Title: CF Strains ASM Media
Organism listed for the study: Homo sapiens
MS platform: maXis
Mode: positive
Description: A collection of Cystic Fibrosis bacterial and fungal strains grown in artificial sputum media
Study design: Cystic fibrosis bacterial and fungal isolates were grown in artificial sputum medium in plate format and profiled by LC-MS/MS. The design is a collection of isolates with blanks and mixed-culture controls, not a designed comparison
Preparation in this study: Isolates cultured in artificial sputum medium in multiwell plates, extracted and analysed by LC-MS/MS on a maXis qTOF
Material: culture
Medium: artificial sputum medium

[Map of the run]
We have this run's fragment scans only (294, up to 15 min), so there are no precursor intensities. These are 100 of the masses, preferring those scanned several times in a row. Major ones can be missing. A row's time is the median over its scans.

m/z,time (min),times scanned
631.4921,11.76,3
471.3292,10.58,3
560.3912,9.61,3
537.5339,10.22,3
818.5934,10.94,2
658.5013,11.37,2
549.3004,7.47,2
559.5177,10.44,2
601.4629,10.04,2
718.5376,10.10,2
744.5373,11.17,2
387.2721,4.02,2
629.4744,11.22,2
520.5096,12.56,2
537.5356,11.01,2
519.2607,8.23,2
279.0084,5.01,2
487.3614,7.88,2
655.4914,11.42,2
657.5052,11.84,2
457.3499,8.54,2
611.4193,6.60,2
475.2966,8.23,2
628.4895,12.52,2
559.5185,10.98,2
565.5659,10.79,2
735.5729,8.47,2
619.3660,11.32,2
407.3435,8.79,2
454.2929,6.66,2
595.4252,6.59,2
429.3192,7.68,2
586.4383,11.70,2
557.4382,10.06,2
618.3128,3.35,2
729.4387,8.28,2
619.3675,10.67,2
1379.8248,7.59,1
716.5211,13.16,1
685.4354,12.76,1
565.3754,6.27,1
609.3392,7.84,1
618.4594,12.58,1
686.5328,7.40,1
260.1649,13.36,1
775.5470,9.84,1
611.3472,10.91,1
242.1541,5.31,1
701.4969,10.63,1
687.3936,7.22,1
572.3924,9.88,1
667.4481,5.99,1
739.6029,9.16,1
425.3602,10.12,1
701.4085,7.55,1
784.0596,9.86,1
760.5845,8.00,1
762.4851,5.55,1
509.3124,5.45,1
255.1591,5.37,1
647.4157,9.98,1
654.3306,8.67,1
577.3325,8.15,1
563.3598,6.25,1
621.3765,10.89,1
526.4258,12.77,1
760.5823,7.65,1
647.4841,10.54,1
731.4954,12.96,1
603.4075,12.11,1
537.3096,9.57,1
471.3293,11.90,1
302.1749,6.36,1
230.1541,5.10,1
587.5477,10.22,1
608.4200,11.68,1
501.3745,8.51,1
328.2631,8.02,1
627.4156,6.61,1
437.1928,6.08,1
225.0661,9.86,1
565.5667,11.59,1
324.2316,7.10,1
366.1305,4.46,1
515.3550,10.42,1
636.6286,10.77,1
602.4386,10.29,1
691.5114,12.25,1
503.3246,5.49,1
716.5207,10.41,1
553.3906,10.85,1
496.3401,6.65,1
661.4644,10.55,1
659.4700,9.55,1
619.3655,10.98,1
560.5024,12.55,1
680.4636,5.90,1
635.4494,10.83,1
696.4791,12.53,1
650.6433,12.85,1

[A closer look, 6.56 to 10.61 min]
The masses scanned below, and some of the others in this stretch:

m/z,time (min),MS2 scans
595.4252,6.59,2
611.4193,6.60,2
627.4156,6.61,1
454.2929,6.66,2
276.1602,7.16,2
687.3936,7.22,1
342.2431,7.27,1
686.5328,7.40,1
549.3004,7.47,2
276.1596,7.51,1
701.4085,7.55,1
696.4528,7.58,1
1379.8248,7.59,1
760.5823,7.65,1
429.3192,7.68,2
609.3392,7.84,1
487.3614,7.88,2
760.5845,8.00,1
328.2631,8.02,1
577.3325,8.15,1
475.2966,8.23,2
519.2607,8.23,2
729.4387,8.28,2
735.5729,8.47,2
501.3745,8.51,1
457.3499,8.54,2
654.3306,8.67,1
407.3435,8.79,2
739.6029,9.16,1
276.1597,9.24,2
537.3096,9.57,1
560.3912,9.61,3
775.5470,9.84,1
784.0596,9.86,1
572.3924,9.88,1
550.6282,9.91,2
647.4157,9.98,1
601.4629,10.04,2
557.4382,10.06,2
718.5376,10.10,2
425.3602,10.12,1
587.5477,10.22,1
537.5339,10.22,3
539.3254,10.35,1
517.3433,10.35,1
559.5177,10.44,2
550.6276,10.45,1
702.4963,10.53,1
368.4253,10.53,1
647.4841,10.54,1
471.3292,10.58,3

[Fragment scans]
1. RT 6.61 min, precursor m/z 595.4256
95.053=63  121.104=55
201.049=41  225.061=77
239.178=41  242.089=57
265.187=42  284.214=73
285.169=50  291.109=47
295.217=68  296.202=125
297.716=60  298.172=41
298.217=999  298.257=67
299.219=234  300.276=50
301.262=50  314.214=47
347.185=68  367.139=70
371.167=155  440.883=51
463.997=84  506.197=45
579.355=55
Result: Ion formula probably C40H55N2O2+. This scan alone may not settle the call.
Annotated peaks:
239.178 C18H23+
295.217 C20H27N2+
296.202 C20H26NO+
298.217 C20H28NO+
301.262 C20H33N2+

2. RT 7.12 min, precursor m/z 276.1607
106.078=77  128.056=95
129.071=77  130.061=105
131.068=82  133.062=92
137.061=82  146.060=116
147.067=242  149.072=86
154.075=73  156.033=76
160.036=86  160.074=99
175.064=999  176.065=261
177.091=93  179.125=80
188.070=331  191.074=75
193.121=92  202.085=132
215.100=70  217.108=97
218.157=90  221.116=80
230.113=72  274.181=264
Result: Ion formula probably C16H22NO3+.
Chance of each structure for C16H21NO3 [M+H]+:
3-hydroxy-2-(7-hydroxyheptyl)-1H-quinolin-4-one, OCCCCCCCc1nc2ccccc2c(O)c1O (in silico) (11%)
something else (89%)
Annotated peaks:
129.071 C10H9+
137.061 C8H9O2+
146.060 C9H8NO+
177.091 C11H13O2+ (loss of C5H9NO)
188.070 C11H10NO2+ (loss of C5H12O)
193.121 C12H17O2+ (loss of C4H5NO)
221.116 C13H17O3+ (loss of C3H5N)

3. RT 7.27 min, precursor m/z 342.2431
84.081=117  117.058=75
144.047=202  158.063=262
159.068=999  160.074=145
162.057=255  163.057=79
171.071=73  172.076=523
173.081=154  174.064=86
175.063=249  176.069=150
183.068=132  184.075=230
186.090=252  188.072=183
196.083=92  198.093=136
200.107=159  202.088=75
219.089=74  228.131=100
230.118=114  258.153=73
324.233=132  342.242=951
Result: C22H32NO2+; most likely C22H31NO2 as [M+H]+. No structure assigned. Class: Quinolines and derivatives.
Annotated peaks:
84.081 C5H10N+
172.076 C11H10NO+
184.075 C12H10NO+
188.072 C11H10NO2+
200.107 C13H14NO+
230.118 C14H16NO2+
324.233 C22H30NO+ (loss of H2O)
342.242 C22H32NO2+ precursor

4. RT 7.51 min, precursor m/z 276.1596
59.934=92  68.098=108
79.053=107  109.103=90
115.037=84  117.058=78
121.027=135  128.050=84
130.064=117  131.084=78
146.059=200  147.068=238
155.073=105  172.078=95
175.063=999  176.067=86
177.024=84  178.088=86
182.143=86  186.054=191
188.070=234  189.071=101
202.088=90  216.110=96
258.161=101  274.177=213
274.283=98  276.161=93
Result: C16H22NO3+; most likely C16H21NO3 as [M+H]+. No structure assigned.
Annotated peaks:
121.027 C7H5O2+
128.050 C9H6N+
130.064 C9H8N+
146.059 C9H8NO+
188.070 C11H10NO2+ (loss of C5H12O)
276.161 C16H22NO3+ precursor

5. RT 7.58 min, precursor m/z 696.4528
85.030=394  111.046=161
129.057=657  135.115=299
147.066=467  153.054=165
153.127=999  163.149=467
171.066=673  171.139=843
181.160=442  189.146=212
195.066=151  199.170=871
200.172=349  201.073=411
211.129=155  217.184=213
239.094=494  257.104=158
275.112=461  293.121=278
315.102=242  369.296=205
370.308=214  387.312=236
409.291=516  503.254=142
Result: Composition C34H66NO13+; not identified further. Class: Fatty Acyls.
Annotated peaks:
147.066 C6H11O4+
153.054 C8H9O3+
153.127 C10H17O+
163.149 C12H19+
171.066 C8H11O4+
171.139 C10H19O2+
181.160 C12H21O+
195.066 C10H11O4+
199.170 C12H23O2+
275.112 C12H19O7+
293.121 C12H21O8+
315.102 C21H15O3+
387.312 C22H43O5+

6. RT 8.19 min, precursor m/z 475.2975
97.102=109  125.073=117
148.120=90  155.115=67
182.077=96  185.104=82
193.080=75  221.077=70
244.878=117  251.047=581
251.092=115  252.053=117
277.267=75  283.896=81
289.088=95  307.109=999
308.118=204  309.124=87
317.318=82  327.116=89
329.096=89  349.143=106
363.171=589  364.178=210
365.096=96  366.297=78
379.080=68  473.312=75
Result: Ion formula probably C28H44O4P+. Class: Organic phosphoric acids and derivatives.
Chance of each structure for C28H43O4P [M+H]+:
CC(C)(C)CC(C)(C)c1ccc(OP(=O)(O)Oc2ccc(C(C)(C)CC(C)(C)C)cc2)cc1 (20%)
bis(4-tert-butylphenyl) 2-ethylhexyl phosphate, CCCCC(CC)COP(=O)(Oc1ccc(C(C)(C)C)cc1)Oc1ccc(C(C)(C)C)cc1 (6%)
bis(2,4-ditert-butylphenyl) hydrogen phosphate, CC(C)(C)c1ccc(OP(=O)(O)Oc2ccc(C(C)(C)C)cc2C(C)(C)C)c(C(C)(C)C)c1 (5%)
something else (69%)
Annotated peaks:
97.102 C7H13+
251.047 C12H12O4P+
307.109 C16H20O4P+
317.318 C23H41+
363.171 C20H28O4P+

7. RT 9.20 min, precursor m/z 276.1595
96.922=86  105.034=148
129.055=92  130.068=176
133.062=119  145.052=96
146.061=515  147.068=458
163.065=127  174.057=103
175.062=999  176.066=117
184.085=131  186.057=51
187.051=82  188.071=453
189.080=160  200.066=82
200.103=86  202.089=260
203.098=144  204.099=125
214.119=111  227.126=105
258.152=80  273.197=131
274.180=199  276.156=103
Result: C16H22NO3+; most likely C16H21NO3 as [M+H]+. No structure assigned. This scan alone may not settle the call.
Annotated peaks:
105.034 C7H5O+
129.055 C6H9O3+
146.061 C9H8NO+
188.071 C11H10NO2+ (loss of C5H12O)
276.156 C16H22NO3+ precursor

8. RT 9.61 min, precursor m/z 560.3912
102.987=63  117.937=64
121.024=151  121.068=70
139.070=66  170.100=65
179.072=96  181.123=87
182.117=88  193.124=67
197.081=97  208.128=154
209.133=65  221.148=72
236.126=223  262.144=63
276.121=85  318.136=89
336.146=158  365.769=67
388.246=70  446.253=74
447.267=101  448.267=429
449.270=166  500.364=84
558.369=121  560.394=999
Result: C31H55NNaO6+; most likely C31H55NO6 as [M+Na]+. No structure assigned. This scan alone may not settle the call.
Annotated peaks:
179.072 C10H11O3+
181.123 C11H17O2+
193.124 C12H17O2+
197.081 C10H13O4+
388.246 C21H35NNaO4+
446.253 C23H37NNaO6+
448.267 C23H39NNaO6+
560.394 C31H55NNaO6+ precursor

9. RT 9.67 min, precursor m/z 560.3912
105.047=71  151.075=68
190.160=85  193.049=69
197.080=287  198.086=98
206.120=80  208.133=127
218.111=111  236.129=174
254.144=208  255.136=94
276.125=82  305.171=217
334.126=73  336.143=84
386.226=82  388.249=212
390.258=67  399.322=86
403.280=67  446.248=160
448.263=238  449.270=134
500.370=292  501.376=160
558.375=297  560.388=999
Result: C31H55NNaO6+; most likely C31H55NO6 as [M+Na]+. No structure assigned. This scan alone may not settle the call.
Annotated peaks:
151.075 C9H11O2+
190.160 C13H20N+
193.049 C10H9O4+
208.133 C12H18NO2+
236.129 C13H18NO3+
276.125 C15H18NO4+
305.171 C16H26NaO4+
334.126 C15H21NNaO6+
336.143 C15H23NNaO6+
388.249 C21H35NNaO4+
390.258 C21H37NNaO4+
399.322 C25H44NaO2+
403.280 C23H40NaO4+
446.248 C23H37NNaO6+
500.370 C29H51NNaO4+ (loss of C2H4O2)
560.388 C31H55NNaO6+ precursor

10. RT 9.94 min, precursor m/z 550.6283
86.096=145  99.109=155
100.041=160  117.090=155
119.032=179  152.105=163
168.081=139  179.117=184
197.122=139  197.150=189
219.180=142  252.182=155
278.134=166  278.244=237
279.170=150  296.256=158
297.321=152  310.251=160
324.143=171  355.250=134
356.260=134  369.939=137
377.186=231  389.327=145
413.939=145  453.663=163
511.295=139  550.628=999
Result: Ion formula probably C38H80N+. This scan alone may not settle the call. Some main peaks are unassigned, so the spectrum may be mixed.

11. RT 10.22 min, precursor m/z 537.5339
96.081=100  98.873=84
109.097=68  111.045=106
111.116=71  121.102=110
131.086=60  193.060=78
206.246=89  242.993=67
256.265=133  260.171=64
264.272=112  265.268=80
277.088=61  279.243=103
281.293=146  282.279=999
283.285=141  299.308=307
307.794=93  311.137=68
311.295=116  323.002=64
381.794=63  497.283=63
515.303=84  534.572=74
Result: Ion formula probably C34H69N2O2+.
Chance of each structure for C34H68N2O2 [M+H]+:
N-[2-(hexadecanoylamino)ethyl]hexadecanamide, CCCCCCCCCCCCCCCC(=O)NCCNC(=O)CCCCCCCCCCCCCCC (32%)
2-hexyl-N-[2-(2-hexyldecanoylamino)ethyl]decanamide, CCCCCCCCC(CCCCCC)C(=O)NCCNC(=O)C(CCCCCC)CCCCCCCC (3%)
something else (65%)
Annotated peaks:
96.081 C6H10N+
111.045 C6H7O2+
111.116 C8H15+
121.102 C9H13+
131.086 C10H11+
256.265 C16H34NO+
279.243 C17H31N2O+
281.293 C18H37N2+
282.279 C18H36NO+
299.308 C18H39N2O+
311.295 C20H39O2+

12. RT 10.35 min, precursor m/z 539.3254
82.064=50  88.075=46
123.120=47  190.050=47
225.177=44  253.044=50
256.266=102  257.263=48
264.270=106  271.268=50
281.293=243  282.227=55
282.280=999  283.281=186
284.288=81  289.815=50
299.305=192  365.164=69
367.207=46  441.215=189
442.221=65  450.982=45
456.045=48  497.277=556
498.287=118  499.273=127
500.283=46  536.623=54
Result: Ion formula probably C31H49NaO4P+. Another ion of the same compound would help confirm this. Some main peaks are unassigned, so the spectrum may be mixed.

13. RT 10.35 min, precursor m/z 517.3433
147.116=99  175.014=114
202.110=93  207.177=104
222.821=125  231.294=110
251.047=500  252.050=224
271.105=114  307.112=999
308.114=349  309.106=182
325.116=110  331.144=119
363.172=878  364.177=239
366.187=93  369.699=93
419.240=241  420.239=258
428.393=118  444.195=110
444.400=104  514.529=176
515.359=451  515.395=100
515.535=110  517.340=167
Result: Composition C31H50O4P+; not identified further. This scan alone may not settle the call.

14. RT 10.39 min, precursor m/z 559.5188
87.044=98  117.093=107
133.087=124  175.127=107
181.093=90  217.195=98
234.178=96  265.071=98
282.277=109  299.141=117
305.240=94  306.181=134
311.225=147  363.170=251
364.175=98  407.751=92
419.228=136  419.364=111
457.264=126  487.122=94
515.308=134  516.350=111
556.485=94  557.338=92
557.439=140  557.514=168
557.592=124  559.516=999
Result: Ion formula probably C34H68N2NaO2+. Another ion of the same compound would help confirm this.

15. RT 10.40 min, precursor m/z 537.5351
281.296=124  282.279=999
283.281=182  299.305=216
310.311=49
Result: [M+H]+ of C34H68N2O2; a weak lead is N-[2-(hexadecanoylamino)ethyl]hexadecanamide, CCCCCCCCCCCCCCCC(=O)NCCNC(=O)CCCCCCCCCCCCCCC or something close to it.
Annotated peaks:
281.296 C18H37N2+
282.279 C18H36NO+
299.305 C18H39N2O+
310.311 C20H40NO+

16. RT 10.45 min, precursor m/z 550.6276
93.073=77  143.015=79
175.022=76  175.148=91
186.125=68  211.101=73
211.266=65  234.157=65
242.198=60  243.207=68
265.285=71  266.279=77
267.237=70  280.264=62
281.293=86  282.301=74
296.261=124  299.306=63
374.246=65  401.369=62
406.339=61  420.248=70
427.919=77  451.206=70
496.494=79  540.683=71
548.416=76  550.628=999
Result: Ion formula probably C38H80N+. This scan alone may not settle the call.

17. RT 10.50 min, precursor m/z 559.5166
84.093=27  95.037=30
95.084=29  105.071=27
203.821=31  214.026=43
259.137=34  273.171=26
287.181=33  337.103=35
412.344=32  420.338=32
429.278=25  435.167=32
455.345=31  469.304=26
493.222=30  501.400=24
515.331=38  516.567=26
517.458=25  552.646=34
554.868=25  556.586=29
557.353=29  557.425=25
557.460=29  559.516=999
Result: Ion formula probably C34H68N2NaO2+. Another ion of the same compound would help confirm this.

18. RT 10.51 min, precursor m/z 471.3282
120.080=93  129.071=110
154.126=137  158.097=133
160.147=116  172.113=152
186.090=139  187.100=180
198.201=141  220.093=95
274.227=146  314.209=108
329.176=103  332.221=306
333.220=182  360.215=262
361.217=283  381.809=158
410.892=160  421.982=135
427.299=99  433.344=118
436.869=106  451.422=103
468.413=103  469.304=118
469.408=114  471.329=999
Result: Low-mass fragments fit 172.113 C12H14N+, 158.097 C11H12N+, 129.071 C10H9+.

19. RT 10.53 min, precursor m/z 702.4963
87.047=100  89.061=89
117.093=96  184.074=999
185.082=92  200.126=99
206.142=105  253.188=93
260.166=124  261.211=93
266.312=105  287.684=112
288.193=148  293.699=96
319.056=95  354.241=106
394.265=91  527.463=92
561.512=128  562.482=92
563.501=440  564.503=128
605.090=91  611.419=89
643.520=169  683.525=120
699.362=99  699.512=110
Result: Low-mass fragments fit 89.061 C4H9O2+.

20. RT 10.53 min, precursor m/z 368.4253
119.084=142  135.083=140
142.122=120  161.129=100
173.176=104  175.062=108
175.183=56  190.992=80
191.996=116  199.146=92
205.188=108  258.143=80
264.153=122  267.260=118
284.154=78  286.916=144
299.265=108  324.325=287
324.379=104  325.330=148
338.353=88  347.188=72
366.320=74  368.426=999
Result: Ion formula probably C25H54N+. Some main peaks are unassigned, so the spectrum may be mixed.

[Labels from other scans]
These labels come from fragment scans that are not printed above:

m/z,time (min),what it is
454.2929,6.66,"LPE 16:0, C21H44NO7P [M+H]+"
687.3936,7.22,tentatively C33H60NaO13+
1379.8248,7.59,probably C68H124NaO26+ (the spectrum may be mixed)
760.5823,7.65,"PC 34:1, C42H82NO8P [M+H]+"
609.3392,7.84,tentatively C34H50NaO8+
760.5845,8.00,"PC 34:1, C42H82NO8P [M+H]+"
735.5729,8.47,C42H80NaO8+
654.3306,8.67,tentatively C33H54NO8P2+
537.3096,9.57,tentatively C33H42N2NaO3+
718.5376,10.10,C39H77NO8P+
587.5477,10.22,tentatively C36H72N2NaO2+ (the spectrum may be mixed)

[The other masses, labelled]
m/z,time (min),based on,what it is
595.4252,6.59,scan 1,tentatively C40H55N2O2+
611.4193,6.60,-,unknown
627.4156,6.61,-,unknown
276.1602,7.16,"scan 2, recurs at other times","tentatively C16H22NO3+ (perhaps background, or a peak's tail)"
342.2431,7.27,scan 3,probably C22H31NO2 [M+H]+
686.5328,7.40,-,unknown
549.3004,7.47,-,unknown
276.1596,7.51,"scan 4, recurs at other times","probably C16H21NO3 [M+H]+ (perhaps background, or a peak's tail)"
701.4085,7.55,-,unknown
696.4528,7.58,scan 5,C34H66NO13+
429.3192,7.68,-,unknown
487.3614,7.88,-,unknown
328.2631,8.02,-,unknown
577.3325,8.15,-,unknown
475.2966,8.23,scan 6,tentatively C28H44O4P+
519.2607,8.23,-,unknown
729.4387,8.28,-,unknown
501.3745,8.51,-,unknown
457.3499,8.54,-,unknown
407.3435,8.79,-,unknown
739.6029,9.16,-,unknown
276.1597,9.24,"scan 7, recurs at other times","probably C16H21NO3 [M+H]+ (perhaps background, or a peak's tail)"
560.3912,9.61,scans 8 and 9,probably C31H55NO6 [M+Na]+
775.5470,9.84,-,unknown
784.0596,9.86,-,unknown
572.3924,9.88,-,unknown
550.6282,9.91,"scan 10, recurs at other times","tentatively C38H80N+ (the spectrum may be mixed) (perhaps background, or a peak's tail)"
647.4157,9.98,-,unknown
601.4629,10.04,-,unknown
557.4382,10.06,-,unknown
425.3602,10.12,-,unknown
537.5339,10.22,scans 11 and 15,"tentatively N-[2-(hexadecanoylamino)ethyl]hexadecanamide or an isomer, C34H68N2O2 [M+H]+, usually a lab contaminant"
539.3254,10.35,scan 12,tentatively C31H49NaO4P+ (the spectrum may be mixed)
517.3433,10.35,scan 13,probably C31H50O4P+
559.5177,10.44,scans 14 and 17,tentatively C34H68N2NaO2+
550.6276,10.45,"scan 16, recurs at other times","tentatively C38H80N+ (perhaps background, or a peak's tail)"
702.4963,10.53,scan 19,unknown
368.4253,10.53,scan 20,tentatively C25H54N+ (the spectrum may be mixed)
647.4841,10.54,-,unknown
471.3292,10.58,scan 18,unknown